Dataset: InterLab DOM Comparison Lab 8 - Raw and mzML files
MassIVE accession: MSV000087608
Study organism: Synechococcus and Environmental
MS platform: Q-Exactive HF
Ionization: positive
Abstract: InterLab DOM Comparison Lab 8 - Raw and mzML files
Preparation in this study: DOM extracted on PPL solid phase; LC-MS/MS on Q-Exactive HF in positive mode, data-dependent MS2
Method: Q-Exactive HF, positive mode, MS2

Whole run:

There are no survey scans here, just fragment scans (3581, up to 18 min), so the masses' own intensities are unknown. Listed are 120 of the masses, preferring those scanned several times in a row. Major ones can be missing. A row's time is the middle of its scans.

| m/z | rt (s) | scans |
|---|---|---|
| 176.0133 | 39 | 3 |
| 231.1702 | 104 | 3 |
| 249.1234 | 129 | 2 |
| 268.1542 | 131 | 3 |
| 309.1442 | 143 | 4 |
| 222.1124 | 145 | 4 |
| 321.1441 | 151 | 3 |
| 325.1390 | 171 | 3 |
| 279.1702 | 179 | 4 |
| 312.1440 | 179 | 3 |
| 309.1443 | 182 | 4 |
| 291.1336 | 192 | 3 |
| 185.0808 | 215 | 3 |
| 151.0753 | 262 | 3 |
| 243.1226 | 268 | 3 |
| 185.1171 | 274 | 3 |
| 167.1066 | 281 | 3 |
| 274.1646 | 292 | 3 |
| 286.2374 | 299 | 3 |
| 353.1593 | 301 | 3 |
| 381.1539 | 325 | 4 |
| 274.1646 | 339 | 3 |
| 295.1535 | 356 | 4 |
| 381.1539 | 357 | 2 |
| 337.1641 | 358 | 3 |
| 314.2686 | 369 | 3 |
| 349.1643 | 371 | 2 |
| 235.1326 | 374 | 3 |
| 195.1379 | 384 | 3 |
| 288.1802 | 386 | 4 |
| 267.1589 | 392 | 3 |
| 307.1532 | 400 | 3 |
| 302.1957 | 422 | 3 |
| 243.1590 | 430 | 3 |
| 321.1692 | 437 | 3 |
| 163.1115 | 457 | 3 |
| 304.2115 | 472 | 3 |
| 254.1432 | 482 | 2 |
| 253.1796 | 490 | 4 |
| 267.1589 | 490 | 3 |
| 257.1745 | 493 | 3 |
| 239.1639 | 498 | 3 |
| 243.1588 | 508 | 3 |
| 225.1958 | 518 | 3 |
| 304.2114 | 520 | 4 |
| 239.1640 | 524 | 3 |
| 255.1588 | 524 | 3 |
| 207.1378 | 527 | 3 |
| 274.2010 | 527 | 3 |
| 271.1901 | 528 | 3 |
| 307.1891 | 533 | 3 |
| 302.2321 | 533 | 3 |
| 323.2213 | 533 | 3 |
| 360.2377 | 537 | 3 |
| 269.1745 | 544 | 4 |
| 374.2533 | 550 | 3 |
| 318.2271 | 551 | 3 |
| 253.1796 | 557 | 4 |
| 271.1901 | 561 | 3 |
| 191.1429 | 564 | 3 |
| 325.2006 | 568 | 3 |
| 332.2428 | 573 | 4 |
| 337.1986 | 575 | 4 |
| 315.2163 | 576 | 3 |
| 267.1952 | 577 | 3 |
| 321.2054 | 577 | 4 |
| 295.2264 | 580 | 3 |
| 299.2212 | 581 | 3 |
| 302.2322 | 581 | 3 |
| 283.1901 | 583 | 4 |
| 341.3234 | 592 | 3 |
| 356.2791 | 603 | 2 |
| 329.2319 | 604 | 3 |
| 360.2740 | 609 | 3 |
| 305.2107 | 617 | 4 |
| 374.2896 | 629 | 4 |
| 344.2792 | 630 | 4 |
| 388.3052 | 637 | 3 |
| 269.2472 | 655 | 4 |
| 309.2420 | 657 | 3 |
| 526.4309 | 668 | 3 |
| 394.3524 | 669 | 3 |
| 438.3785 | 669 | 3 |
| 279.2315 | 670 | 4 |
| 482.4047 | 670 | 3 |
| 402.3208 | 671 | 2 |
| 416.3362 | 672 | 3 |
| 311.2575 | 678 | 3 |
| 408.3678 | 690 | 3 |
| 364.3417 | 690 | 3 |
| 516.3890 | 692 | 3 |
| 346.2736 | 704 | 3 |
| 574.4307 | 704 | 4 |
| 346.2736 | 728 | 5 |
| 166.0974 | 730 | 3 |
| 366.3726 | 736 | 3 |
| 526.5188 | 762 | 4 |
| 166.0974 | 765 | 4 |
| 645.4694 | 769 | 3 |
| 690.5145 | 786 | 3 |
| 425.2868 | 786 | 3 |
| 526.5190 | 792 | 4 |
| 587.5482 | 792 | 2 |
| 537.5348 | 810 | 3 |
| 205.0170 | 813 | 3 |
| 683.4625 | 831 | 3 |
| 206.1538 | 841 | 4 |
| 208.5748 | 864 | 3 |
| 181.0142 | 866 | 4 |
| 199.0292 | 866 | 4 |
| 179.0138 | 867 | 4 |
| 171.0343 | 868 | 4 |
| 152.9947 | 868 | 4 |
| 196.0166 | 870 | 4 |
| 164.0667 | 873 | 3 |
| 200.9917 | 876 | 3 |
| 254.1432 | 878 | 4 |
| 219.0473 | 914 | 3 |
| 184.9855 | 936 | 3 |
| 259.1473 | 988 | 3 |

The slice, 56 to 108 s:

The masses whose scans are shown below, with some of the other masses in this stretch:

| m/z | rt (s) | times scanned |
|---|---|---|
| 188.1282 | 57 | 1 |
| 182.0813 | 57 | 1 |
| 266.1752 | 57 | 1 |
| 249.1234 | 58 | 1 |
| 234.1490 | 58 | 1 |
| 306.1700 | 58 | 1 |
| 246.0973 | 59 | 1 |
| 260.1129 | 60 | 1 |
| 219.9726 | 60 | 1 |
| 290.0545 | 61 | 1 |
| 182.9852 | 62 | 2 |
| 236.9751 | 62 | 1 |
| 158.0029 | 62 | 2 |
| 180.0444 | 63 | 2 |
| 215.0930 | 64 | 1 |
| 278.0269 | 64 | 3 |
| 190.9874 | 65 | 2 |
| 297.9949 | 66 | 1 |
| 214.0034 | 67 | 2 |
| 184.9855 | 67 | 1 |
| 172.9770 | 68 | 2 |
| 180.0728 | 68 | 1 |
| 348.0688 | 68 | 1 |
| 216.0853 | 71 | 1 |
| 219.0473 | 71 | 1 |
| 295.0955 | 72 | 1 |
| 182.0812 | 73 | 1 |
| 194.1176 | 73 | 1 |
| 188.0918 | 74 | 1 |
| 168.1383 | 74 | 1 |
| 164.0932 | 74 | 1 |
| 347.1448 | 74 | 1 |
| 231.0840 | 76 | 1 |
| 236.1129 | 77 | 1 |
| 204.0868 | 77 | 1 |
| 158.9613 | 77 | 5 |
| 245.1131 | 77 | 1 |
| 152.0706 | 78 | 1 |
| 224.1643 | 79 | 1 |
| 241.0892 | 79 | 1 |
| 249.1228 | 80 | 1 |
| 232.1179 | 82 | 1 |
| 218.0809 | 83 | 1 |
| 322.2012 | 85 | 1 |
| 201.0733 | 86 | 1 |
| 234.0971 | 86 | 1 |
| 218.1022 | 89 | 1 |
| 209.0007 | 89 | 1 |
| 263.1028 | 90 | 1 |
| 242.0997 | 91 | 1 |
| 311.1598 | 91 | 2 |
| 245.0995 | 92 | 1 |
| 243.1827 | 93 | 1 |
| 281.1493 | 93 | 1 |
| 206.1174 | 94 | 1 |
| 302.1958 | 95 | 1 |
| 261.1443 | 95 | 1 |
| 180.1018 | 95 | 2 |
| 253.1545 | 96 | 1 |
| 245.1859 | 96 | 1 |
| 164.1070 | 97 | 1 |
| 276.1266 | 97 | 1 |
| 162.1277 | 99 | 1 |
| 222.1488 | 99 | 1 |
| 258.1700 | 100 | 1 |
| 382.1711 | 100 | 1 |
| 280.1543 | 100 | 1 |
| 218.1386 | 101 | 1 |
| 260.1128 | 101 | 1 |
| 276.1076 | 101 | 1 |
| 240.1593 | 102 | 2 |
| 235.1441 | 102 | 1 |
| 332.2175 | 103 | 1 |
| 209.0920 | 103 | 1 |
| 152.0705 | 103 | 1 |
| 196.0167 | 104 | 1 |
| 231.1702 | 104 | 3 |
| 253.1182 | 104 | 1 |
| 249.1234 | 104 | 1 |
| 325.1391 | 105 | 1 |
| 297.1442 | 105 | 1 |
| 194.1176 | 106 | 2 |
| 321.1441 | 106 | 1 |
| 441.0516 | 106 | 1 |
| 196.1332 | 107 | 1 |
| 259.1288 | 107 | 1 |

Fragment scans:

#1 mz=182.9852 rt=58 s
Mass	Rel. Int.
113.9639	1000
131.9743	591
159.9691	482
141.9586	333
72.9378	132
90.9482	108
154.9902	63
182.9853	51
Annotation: Reads as inorganic or metal-containing ion. Confidence 0.80.

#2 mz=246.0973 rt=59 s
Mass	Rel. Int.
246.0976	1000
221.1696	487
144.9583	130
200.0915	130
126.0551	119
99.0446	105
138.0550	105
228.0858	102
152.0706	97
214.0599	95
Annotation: Best ion formula, uncertain: C10H16NO6+.

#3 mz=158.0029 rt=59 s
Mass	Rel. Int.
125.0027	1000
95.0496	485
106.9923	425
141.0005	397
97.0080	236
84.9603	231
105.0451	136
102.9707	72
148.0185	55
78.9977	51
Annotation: No confident formula. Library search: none.

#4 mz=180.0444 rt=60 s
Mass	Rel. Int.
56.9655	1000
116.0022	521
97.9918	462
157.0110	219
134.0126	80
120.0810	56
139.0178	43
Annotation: Reads as calcium adduct ion (CaC6H10N3O+). Confidence 0.77.

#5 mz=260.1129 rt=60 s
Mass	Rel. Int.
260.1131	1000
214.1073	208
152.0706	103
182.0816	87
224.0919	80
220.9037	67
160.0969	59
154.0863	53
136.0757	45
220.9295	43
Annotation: Likely formula C11H17NO6 ([M+H]+, ion C11H18NO6+). Confidence 0.92.
Annotated peaks: 136.0757: C8H10NO+; 152.0706: C8H10NO2+; 154.0863: C8H12NO2+; 160.0969: C7H14NO3+; 182.0816: C9H12NO3+ (loss of C2H6O3); 214.1073: C10H16NO4+ (loss of CH2O2); 224.0919: C11H14NO4+ (loss of 2 H2O); 260.1131: C11H18NO6+ precursor

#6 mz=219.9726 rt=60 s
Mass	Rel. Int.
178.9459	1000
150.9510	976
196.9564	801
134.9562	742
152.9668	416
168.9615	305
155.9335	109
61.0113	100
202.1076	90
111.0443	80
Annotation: Reads as inorganic or metal-containing ion. Confidence 0.80.

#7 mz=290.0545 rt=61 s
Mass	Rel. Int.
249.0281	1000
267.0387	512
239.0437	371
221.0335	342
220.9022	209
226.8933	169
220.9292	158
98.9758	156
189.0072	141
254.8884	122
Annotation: Reads as metal adduct ion. Confidence 0.60.

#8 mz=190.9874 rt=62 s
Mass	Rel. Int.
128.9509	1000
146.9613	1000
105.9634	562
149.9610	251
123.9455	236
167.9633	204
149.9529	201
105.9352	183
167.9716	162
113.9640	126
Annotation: Reads as inorganic or metal-containing ion. Confidence 0.80.

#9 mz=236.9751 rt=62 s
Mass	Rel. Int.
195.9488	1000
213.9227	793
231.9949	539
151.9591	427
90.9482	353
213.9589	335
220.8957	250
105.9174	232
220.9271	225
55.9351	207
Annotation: Reads as inorganic or metal-containing ion. Confidence 0.65.

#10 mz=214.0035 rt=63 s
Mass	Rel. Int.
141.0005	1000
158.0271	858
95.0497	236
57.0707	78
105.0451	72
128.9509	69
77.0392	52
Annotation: Small ions: 105.0451 C6H5N2+. No confident formula. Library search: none.

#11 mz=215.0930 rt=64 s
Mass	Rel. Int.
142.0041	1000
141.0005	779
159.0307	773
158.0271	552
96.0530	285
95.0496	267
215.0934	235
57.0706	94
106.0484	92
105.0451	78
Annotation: Precursor loses C4H8 to 159.0307. Small ions: 105.0451 C6H5N2+, 95.0496 C6H7O+. No confident formula. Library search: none.

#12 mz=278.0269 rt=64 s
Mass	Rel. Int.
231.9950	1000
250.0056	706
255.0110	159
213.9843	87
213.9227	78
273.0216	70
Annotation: Reads as metal adduct ion. Confidence 0.59.

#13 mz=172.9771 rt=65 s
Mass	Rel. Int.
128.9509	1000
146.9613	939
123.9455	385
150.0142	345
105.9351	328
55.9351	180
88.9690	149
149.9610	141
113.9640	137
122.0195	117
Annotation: Reads as inorganic or metal-containing ion. Confidence 0.80.

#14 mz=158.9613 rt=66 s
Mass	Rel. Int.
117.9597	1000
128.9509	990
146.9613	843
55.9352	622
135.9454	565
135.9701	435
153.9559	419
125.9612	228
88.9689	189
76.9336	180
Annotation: Reads as salt cluster ion. Confidence 0.80.

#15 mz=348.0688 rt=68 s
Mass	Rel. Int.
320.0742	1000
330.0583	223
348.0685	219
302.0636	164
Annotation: Precursor loses H2O to 330.0583, CO to 320.0742, CH2O2 to 302.0636. Tentative formulas, best first: C14H15NNaO8+ 0.35; C20H14NO3S+ 0.22; C11H19KNO9+ 0.19. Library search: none.

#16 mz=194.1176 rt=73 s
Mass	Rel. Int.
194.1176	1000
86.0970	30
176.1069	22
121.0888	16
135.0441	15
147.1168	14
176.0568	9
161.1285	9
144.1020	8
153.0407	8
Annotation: Likely formula C11H15NO2 ([M+H]+, ion C11H16NO2+). Confidence 0.72.
Annotated peaks: 86.0970: C5H12N+; 121.0888: C8H11N+•; 135.0441: C8H7O2+ (loss of C3H9N); 144.1020: C7H14NO2+ (loss of C4H2); 176.1069: C11H14NO+ (loss of H2O); 194.1176: C11H16NO2+ precursor

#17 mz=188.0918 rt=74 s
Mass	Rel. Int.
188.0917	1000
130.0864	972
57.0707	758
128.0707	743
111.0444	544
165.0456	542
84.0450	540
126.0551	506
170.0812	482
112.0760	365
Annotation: The ion is C8H14NO4+. Confidence 1.00.
Annotated peaks: 57.0707: C4H9+; 84.0450: C4H6NO+; 111.0444: C6H7O2+ (loss of C2H7NO2); 112.0760: C6H10NO+ (loss of C2H4O3); 126.0551: C6H8NO2+ (loss of C2H6O2); 128.0707: C6H10NO2+ (loss of C2H4O2); 130.0864: C6H12NO2+ (loss of C2H2O2); 170.0812: C8H12NO3+ (loss of H2O); 188.0917: C8H14NO4+ precursor

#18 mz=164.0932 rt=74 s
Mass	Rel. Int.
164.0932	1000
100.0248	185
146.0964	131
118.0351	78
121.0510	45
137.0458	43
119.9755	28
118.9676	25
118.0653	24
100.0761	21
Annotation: The ion is C7H10N5+.

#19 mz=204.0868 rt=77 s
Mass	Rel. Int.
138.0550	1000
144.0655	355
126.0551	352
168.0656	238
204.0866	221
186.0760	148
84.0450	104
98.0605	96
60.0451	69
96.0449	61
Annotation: The ion is C8H14NO5+. May be an in-source fragment. Confidence 1.00.
Annotated peaks: 60.0451: C2H6NO+; 84.0450: C4H6NO+; 96.0449: C5H6NO+; 98.0605: C5H8NO+; 126.0551: C6H8NO2+ (loss of C2H6O3); 138.0550: C7H8NO2+; 144.0655: C6H10NO3+ (loss of C2H4O2); 168.0656: C8H10NO3+ (loss of 2 H2O); 186.0760: C8H12NO4+ (loss of H2O); 204.0866: C8H14NO5+ precursor

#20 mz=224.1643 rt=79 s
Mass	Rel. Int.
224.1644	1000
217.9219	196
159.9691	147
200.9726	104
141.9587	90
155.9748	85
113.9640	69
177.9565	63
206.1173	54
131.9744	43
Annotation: Best ion formula, uncertain: C13H22NO2+. The call may need more than this one scan.

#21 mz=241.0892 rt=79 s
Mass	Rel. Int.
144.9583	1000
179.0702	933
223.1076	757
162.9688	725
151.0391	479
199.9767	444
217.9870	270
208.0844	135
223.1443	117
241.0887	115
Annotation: No confident formula. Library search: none.

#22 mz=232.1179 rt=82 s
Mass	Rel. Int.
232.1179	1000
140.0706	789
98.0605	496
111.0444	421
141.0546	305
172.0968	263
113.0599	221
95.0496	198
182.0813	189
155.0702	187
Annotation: The ion is C10H18NO5+. Confidence 1.00.
Annotated peaks: 95.0496: C6H7O+; 98.0605: C5H8NO+; 111.0444: C6H7O2+; 113.0599: C6H9O2+; 140.0706: C7H10NO2+ (loss of C3H8O3); 141.0546: C7H9O3+ (loss of C3H9NO2); 155.0702: C8H11O3+ (loss of C2H7NO2); 172.0968: C8H14NO3+ (loss of C2H4O2); 182.0813: C9H12NO3+; 232.1179: C10H18NO5+ precursor

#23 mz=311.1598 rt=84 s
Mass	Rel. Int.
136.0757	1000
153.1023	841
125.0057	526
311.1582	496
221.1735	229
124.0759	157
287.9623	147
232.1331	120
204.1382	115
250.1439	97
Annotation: Small ions: 153.1023 C8H13N2O+, 136.0757 C8H10NO+, 124.0759 C7H10NO+. Possible markers: 136.0757 (tyrosine immonium). No confident formula. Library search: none.

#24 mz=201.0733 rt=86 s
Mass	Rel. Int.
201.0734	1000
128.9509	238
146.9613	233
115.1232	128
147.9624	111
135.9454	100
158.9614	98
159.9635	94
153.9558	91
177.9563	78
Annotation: Reads as inorganic or metal-containing ion. Confidence 0.80.

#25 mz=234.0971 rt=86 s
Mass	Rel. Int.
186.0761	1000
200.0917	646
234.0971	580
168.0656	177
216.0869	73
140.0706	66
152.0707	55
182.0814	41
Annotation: Likely formula C9H15NO6 ([M+H]+, ion C9H16NO6+). Confidence 0.74.
Annotated peaks: 140.0706: C7H10NO2+ (loss of C2H6O4); 152.0707: C8H10NO2+; 168.0656: C8H10NO3+; 186.0761: C8H12NO4+ (loss of CH4O2); 216.0869: C9H14NO5+ (loss of H2O); 234.0971: C9H16NO6+ precursor

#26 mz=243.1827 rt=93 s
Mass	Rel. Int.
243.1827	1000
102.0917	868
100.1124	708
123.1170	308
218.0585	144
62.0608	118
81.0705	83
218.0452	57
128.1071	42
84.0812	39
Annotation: Small ions: 123.1170 C9H15+, 102.0917 C5H12NO+, 100.1124 C6H14N+, 81.0705 C6H9+. No confident formula. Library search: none.

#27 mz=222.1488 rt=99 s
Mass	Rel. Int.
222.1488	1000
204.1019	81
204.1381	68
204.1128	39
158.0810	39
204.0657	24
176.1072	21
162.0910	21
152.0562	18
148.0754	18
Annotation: Best ion formula, uncertain: C13H20NO2+.

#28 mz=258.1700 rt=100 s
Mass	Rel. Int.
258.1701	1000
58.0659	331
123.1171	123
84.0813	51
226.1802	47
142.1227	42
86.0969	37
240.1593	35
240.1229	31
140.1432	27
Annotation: Likely formula C13H23NO4 ([M+H]+, ion C13H24NO4+). Confidence 0.95.
Annotated peaks: 58.0659: C3H8N+; 84.0813: C5H10N+; 86.0969: C5H12N+; 123.1171: C9H15+; 140.1432: C9H18N+; 142.1227: C8H16NO+; 240.1593: C13H22NO3+ (loss of H2O); 258.1701: C13H24NO4+ precursor
Ranked candidates for C13H23NO4 [M+H]+: 0.39 4-oxo-4-(2,2,6,6-tetramethylpiperidin-4-yl)oxybutanoic acid, CC1(C)CC(OC(=O)CCC(=O)O)CC(C)(C)N1; 0.07 COC(=O)CC(=O)OC1CC(C)(C)NC(C)(C)C1; 0.54 none of these

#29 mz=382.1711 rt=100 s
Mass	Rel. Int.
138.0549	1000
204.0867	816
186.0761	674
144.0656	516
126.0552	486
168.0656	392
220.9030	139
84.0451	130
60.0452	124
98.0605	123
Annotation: Likely formula C15H27NO10 ([M+H]+, ion C15H28NO10+). Confidence 0.97. Class: Organooxygen compounds.
Annotated peaks: 60.0452: C2H6NO+; 84.0451: C4H6NO+; 98.0605: C5H8NO+; 126.0552: C6H8NO2+; 138.0549: C7H8NO2+; 144.0656: C6H10NO3+; 168.0656: C8H10NO3+; 186.0761: C8H12NO4+; 204.0867: C8H14NO5+

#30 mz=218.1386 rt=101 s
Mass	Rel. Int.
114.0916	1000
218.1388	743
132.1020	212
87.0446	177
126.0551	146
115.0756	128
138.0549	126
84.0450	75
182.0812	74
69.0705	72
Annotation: The ion is C10H20NO4+. Confidence 1.00.
Annotated peaks: 69.0705: C5H9+; 84.0450: C4H6NO+; 87.0446: C4H7O2+; 114.0916: C6H12NO+; 115.0756: C6H11O2+; 132.1020: C6H14NO2+ (loss of C4H6O2); 138.0549: C7H8NO2+; 218.1388: C10H20NO4+ precursor

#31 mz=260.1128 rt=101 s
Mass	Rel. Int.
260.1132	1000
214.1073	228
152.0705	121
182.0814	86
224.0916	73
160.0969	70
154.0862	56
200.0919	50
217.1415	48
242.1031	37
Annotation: Likely formula C11H17NO6 ([M+H]+, ion C11H18NO6+). Confidence 0.95. Class: Carboxylic acids and derivatives.
Annotated peaks: 152.0705: C8H10NO2+; 154.0862: C8H12NO2+; 160.0969: C7H14NO3+; 182.0814: C9H12NO3+ (loss of C2H6O3); 200.0919: C9H14NO4+ (loss of C2H4O2); 214.1073: C10H16NO4+ (loss of CH2O2); 224.0916: C11H14NO4+ (loss of 2 H2O); 242.1031: C11H16NO5+ (loss of H2O); 260.1132: C11H18NO6+ precursor

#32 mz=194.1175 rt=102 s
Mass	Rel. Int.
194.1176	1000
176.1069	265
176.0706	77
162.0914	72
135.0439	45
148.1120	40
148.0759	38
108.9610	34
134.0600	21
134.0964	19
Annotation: The ion is C11H16NO2+. Confidence 1.00.
Annotated peaks: 134.0600: C8H8NO+ (loss of C3H8O); 134.0964: C9H12N+ (loss of C2H4O2); 135.0439: C8H7O2+ (loss of C3H9N); 148.0759: C9H10NO+ (loss of C2H6O); 148.1120: C10H14N+ (loss of CH2O2); 162.0914: C10H12NO+ (loss of CH4O); 176.1069: C11H14NO+ (loss of H2O); 194.1176: C11H16NO2+ precursor

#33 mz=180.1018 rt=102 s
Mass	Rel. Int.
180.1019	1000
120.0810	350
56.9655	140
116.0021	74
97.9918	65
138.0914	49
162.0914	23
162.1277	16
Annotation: Likely formula C10H13NO2 ([M+H]+, ion C10H14NO2+). Confidence 0.95.
Annotated peaks: 120.0810: C8H10N+ (loss of C2H4O2); 138.0914: C8H12NO+ (loss of C2H2O); 162.0914: C10H12NO+ (loss of H2O); 180.1019: C10H14NO2+ precursor

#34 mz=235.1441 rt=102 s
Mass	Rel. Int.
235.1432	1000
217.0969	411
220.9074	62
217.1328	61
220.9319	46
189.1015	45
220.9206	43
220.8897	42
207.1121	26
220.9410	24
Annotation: The ion is C13H19N2O2+. This ion alone may not settle the call.

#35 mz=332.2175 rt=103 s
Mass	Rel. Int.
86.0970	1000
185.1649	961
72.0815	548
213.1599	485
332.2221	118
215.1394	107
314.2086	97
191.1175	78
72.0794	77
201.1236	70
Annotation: Likely formula C15H29N3O5 ([M+H]+, ion C15H30N3O5+). Confidence 0.94.
Annotated peaks: 72.0815: C4H10N+; 86.0970: C5H12N+; 185.1649: C10H21N2O+; 201.1236: C9H17N2O3+; 213.1599: C11H21N2O2+; 215.1394: C10H19N2O3+; 314.2086: C15H28N3O4+ (loss of H2O); 332.2221: C15H30N3O5+ precursor
Ranked candidates for C15H29N3O5 [M+H]+: 0.09 Leu-Val-Thr, CC(C)CC(N)C(=O)NC(C(=O)NC(C(=O)O)C(C)O)C(C)C; 0.05 Val-Leu-Thr, CC(C)CC(NC(=O)C(N)C(C)C)C(=O)NC(C(=O)O)C(C)O; 0.04 Ile-Val-Thr, CCC(C)C(N)C(=O)NC(C(=O)NC(C(=O)O)C(C)O)C(C)C; 0.82 none of these

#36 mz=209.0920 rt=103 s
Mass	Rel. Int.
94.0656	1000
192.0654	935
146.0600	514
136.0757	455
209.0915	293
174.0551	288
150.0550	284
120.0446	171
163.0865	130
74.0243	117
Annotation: Neutral formula C10H12N2O3 ([M+H]+); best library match Kynurenine, SMILES Nc1ccccc1C(=O)CC(N)C(=O)O. A positional isomer or stereoisomer could give the same spectrum.
Annotated peaks: 74.0243: C2H4NO2+; 94.0656: C6H8N+ (piece *c1ccccc1N); 120.0446: C7H6NO+ (piece *C(=O)c1ccccc1N); 136.0757: C8H10NO+ (piece *CC(=O)c1ccccc1N); 146.0600: C9H8NO+ (loss of CH5NO2); 150.0550: C8H8NO2+ (loss of C2H5NO); 163.0865: C9H11N2O+ (loss of CH2O2); 174.0551: C10H8NO2+ (loss of H2O + NH3); 192.0654: C10H10NO3+ (loss of NH3); 209.0915: C10H13N2O3+ precursor

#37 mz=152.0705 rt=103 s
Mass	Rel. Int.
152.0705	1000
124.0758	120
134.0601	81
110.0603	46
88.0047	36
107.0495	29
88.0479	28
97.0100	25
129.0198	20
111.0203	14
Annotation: The ion is C8H10NO2+. Confidence 1.00.
Annotated peaks: 107.0495: C7H7O+ (loss of CH3NO); 110.0603: C6H8NO+ (loss of C2H2O); 124.0758: C7H10NO+ (loss of CO); 134.0601: C8H8NO+ (loss of H2O); 152.0705: C8H10NO2+ precursor

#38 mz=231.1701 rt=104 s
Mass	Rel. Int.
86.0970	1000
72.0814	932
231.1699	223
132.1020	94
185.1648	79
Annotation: Level 2: ValylIsoleucine | C11H22N2O3 | [M+H]+ | O=C(O)C(NC(=O)C(N)C(C)C)C(C)CC The isomer Leucylvaline (CC(C)CC(N)C(=O)NC(C(=O)O)C(C)C) fits about as well. (Organic acids and derivatives / Carboxylic acids and derivatives).
Annotated peaks: 72.0814: C4H10N+; 86.0970: C5H12N+; 132.1020: C6H14NO2+ (loss of C5H9NO); 185.1648: C10H21N2O+ (loss of CH2O2); 231.1699: C11H23N2O3+ precursor

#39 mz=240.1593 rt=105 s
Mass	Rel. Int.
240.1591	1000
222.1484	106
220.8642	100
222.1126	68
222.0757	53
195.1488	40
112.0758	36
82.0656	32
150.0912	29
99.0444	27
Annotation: The ion is C13H22NO3+. Confidence 0.99.
Annotated peaks: 82.0656: C5H8N+; 99.0444: C5H7O2+; 112.0758: C6H10NO+; 150.0912: C9H12NO+ (loss of C4H10O2); 222.1484: C13H20NO2+ (loss of H2O); 240.1591: C13H22NO3+ precursor
Ranked candidates for C13H21NO3 [M+H]+: 0.17 isoetharine, CCC(NC(C)C)C(O)c1ccc(O)c(O)c1; 0.83 none of these

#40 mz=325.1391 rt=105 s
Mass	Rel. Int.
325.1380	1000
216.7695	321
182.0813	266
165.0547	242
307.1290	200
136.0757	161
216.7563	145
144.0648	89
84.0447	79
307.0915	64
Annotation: Precursor loses H2O to 307.1290. Small ions: 136.0757 C8H10NO+, 84.0447 C4H6NO+. Possible markers: 136.0757 (tyrosine immonium), 84.0447 (glutamate or glutamine fragment). No confident formula. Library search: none.

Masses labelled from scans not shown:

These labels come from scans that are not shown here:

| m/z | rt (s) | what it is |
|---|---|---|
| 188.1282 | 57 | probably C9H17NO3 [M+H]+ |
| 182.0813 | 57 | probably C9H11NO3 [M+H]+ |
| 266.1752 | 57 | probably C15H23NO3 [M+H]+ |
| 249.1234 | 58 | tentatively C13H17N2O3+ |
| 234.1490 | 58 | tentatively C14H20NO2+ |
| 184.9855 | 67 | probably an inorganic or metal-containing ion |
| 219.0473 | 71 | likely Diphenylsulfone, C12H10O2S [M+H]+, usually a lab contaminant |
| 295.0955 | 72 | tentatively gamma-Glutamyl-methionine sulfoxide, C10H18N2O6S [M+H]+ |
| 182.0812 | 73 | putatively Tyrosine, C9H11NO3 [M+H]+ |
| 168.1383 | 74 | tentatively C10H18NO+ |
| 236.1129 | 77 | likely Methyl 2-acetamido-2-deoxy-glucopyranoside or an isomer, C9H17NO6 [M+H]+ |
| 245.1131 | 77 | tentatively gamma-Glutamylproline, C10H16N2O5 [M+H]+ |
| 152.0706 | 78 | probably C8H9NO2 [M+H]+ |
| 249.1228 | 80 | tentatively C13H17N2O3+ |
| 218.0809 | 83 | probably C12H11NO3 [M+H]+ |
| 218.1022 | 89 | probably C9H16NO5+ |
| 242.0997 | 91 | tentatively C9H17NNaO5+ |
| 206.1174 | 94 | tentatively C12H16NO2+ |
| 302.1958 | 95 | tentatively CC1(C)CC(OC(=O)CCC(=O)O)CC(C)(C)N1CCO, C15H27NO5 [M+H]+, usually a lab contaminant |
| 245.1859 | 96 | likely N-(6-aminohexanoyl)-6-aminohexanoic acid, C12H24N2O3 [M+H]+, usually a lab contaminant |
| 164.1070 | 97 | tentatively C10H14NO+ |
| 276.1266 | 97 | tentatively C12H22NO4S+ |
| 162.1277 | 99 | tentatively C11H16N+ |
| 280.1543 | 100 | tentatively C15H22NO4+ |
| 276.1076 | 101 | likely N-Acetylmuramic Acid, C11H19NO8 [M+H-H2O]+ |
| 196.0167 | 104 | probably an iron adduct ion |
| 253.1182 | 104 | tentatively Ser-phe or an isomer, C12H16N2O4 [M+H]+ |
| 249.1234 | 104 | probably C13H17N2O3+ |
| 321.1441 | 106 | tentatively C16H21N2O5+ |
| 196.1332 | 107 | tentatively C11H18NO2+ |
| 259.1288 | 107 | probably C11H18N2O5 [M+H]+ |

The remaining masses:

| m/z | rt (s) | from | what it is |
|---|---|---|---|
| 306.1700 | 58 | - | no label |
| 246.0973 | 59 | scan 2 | tentatively C10H16NO6+ |
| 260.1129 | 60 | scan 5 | probably C11H17NO6 [M+H]+ |
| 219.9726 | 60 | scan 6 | probably an inorganic or metal-containing ion |
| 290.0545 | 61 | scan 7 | probably a metal adduct ion |
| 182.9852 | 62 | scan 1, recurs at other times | probably an inorganic or metal-containing ion (perhaps background, or a peak's tail) |
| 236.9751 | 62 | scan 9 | probably an inorganic or metal-containing ion |
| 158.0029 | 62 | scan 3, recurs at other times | no label (perhaps background, or a peak's tail) |
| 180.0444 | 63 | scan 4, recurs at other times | probably a calcium adduct ion (perhaps background, or a peak's tail) |
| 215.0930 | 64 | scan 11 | no label |
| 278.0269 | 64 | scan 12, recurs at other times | probably a metal adduct ion (perhaps background, or a peak's tail) |
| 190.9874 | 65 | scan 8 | probably an inorganic or metal-containing ion |
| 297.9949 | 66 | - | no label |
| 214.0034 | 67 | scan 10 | no label |
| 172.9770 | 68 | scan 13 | probably an inorganic or metal-containing ion |
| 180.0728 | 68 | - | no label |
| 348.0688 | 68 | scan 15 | no label |
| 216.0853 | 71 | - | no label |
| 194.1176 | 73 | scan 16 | probably C11H15NO2 [M+H]+ |
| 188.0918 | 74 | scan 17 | C8H14NO4+ |
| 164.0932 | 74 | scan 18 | probably C7H10N5+ |
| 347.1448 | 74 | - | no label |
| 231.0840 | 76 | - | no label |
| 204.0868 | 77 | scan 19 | C8H14NO5+ |
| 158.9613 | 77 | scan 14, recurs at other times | probably a salt cluster ion (perhaps background, or a peak's tail) |
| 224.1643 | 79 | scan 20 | tentatively C13H22NO2+ |
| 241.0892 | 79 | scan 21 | no label |
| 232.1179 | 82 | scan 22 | C10H18NO5+ |
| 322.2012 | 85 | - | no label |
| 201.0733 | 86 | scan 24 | probably an inorganic or metal-containing ion |
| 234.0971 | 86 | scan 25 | probably C9H15NO6 [M+H]+ |
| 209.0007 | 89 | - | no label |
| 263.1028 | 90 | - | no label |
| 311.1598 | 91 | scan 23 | no label |
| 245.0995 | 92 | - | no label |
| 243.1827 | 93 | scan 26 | no label |
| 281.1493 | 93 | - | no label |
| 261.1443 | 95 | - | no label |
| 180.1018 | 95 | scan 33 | probably C10H13NO2 [M+H]+ |
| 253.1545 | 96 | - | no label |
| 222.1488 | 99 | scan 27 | tentatively C13H20NO2+ |
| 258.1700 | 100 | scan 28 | probably C13H23NO4 [M+H]+ |
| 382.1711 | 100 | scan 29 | probably C15H27NO10 [M+H]+ |
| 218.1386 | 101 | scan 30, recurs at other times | C10H20NO4+ (perhaps background, or a peak's tail) |
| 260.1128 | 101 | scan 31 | probably C11H17NO6 [M+H]+ |
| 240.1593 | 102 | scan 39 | C13H22NO3+ |
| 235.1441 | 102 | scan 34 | probably C13H19N2O2+ |
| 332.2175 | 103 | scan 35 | probably C15H29N3O5 [M+H]+ |
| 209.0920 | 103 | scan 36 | putatively Kynurenine, C10H12N2O3 [M+H]+ |
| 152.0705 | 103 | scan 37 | C8H10NO2+ |
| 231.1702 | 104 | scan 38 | putatively ValylIsoleucine or an isomer, C11H22N2O3 [M+H]+ |
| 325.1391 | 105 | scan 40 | no label |
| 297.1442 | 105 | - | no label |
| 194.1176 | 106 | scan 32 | C11H16NO2+ |
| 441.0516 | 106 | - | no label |